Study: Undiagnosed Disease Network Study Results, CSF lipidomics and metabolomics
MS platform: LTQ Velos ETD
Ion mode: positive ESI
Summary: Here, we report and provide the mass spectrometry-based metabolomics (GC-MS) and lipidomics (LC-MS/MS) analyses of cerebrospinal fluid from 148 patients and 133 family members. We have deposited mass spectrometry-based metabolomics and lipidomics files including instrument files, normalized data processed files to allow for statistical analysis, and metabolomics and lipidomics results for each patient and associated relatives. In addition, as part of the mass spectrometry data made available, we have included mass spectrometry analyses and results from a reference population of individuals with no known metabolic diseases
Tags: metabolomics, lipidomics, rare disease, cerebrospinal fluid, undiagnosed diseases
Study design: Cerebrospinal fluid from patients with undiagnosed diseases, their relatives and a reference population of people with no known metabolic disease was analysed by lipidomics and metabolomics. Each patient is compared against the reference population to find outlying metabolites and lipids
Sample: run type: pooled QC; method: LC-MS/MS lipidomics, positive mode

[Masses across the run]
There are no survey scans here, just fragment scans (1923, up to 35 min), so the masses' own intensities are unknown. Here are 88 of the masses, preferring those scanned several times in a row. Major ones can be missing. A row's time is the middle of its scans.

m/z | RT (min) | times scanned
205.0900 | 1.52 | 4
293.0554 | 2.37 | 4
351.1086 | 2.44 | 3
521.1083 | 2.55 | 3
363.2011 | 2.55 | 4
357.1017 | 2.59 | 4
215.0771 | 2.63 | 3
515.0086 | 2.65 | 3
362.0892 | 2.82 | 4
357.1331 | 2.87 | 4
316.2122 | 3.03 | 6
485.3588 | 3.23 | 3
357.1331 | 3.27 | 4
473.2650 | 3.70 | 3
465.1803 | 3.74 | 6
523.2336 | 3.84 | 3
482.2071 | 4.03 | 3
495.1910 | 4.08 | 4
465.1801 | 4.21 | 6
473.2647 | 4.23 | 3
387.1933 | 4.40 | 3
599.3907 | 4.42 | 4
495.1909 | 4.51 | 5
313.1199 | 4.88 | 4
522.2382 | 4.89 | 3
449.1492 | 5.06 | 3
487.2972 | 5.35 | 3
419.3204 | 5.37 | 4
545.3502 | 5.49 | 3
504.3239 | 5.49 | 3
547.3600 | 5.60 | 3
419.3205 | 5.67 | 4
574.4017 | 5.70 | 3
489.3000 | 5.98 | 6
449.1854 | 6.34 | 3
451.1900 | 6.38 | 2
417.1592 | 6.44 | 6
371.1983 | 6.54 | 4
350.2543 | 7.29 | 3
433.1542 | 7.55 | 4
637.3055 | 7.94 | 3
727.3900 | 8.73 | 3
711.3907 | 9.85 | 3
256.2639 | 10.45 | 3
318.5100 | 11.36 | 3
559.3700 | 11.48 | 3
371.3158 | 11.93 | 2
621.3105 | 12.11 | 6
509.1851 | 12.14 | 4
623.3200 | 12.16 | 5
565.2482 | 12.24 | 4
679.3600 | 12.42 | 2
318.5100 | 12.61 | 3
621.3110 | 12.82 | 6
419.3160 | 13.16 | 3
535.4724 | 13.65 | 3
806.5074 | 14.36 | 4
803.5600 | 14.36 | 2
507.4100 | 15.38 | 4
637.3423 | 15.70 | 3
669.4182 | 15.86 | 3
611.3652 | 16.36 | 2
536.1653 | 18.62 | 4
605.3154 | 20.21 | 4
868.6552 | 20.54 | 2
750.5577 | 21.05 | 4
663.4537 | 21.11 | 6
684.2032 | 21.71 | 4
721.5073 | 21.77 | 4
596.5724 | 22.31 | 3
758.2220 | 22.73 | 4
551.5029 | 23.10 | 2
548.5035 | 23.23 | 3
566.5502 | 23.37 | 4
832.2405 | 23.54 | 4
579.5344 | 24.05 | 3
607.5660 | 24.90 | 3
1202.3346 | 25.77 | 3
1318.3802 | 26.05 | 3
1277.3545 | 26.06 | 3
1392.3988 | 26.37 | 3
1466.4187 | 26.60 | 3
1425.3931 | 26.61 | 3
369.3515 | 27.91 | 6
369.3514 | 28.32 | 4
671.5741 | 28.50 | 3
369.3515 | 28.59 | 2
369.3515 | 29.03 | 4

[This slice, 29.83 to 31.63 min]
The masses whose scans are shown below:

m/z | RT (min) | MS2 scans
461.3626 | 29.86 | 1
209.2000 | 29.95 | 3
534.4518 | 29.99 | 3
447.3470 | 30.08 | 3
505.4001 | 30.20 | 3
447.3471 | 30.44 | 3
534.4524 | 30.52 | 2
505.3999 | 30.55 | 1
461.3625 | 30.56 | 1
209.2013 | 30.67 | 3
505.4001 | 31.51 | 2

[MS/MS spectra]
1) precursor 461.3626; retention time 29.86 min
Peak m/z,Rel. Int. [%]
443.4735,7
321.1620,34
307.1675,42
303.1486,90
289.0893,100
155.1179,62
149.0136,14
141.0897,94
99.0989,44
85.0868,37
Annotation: Ion formula probably C29H49O4+. Another ion of the same compound would help confirm this. Some main peaks are unassigned, so the spectrum may be mixed.

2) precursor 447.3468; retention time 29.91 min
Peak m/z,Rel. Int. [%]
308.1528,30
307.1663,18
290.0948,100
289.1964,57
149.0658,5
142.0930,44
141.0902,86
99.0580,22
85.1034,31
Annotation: Ion formula probably C28H47O4+. Some main peaks are unassigned, so the spectrum may be mixed.

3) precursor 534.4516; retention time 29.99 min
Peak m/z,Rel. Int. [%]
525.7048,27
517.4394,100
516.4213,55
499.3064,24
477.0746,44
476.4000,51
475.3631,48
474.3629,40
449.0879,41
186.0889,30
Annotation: Ion formula probably C33H60NO4+. A better scan would help confirm this.

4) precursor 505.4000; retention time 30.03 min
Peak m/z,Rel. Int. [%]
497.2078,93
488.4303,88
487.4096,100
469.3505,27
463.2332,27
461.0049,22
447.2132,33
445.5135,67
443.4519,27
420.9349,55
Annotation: Ion formula probably C30H53N2O4+. A better scan would help confirm this. Some main peaks are unassigned, so the spectrum may be mixed.

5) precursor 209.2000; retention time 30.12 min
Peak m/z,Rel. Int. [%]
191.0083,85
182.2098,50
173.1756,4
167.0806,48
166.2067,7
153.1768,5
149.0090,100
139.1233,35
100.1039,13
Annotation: Likely siloxane background ion. A better scan would help confirm this.

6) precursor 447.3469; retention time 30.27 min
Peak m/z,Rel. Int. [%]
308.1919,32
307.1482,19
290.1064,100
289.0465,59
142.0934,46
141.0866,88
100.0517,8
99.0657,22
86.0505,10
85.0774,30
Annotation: Ion formula probably C28H47O4+. Some main peaks are unassigned, so the spectrum may be mixed.

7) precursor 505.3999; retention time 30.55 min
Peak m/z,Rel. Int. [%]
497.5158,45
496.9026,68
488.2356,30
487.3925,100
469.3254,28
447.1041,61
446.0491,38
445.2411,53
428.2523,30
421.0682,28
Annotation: Ion formula probably C30H53N2O4+. A better scan would help confirm this. Some main peaks are unassigned, so the spectrum may be mixed.

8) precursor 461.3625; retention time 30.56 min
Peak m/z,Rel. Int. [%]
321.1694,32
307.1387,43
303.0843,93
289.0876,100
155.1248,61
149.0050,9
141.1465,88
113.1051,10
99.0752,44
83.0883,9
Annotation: Ion formula probably C29H49O4+. Another ion of the same compound would help confirm this. Some main peaks are unassigned, so the spectrum may be mixed.

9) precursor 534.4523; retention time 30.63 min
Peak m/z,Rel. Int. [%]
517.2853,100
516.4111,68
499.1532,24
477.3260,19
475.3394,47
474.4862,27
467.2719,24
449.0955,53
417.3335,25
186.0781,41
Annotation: Ion formula probably C33H60NO4+. A better scan would help confirm this.

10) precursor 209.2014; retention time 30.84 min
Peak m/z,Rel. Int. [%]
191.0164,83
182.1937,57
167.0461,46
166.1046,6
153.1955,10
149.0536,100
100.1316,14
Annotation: Likely siloxane background ion. A better scan would help confirm this.

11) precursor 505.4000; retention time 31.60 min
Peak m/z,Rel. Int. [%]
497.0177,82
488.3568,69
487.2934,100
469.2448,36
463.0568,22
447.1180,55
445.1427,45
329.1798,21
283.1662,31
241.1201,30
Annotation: Ion formula probably C30H53N2O4+. A better scan would help confirm this. Some main peaks are unassigned, so the spectrum may be mixed.

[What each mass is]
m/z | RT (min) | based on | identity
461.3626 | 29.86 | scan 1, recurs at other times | tentatively C29H49O4+ (the spectrum may be mixed) (perhaps background, or a peak's tail)
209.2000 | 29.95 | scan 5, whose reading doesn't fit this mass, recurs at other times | no label (perhaps background, or a peak's tail)
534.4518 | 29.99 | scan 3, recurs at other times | tentatively C33H60NO4+ (perhaps background, or a peak's tail)
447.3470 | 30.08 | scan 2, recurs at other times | tentatively C28H47O4+ (the spectrum may be mixed) (perhaps background, or a peak's tail)
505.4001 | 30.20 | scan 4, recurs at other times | tentatively C30H53N2O4+ (the spectrum may be mixed) (perhaps background, or a peak's tail)
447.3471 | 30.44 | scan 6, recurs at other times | tentatively C28H47O4+ (the spectrum may be mixed) (perhaps background, or a peak's tail)
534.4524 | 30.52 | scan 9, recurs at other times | tentatively C33H60NO4+ (perhaps background, or a peak's tail)
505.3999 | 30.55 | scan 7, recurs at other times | tentatively C30H53N2O4+ (the spectrum may be mixed) (perhaps background, or a peak's tail)
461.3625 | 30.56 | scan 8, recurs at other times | tentatively C29H49O4+ (the spectrum may be mixed) (perhaps background, or a peak's tail)
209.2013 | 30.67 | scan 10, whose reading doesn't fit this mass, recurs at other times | no label (perhaps background, or a peak's tail)
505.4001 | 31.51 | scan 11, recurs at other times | tentatively C30H53N2O4+ (the spectrum may be mixed) (perhaps background, or a peak's tail)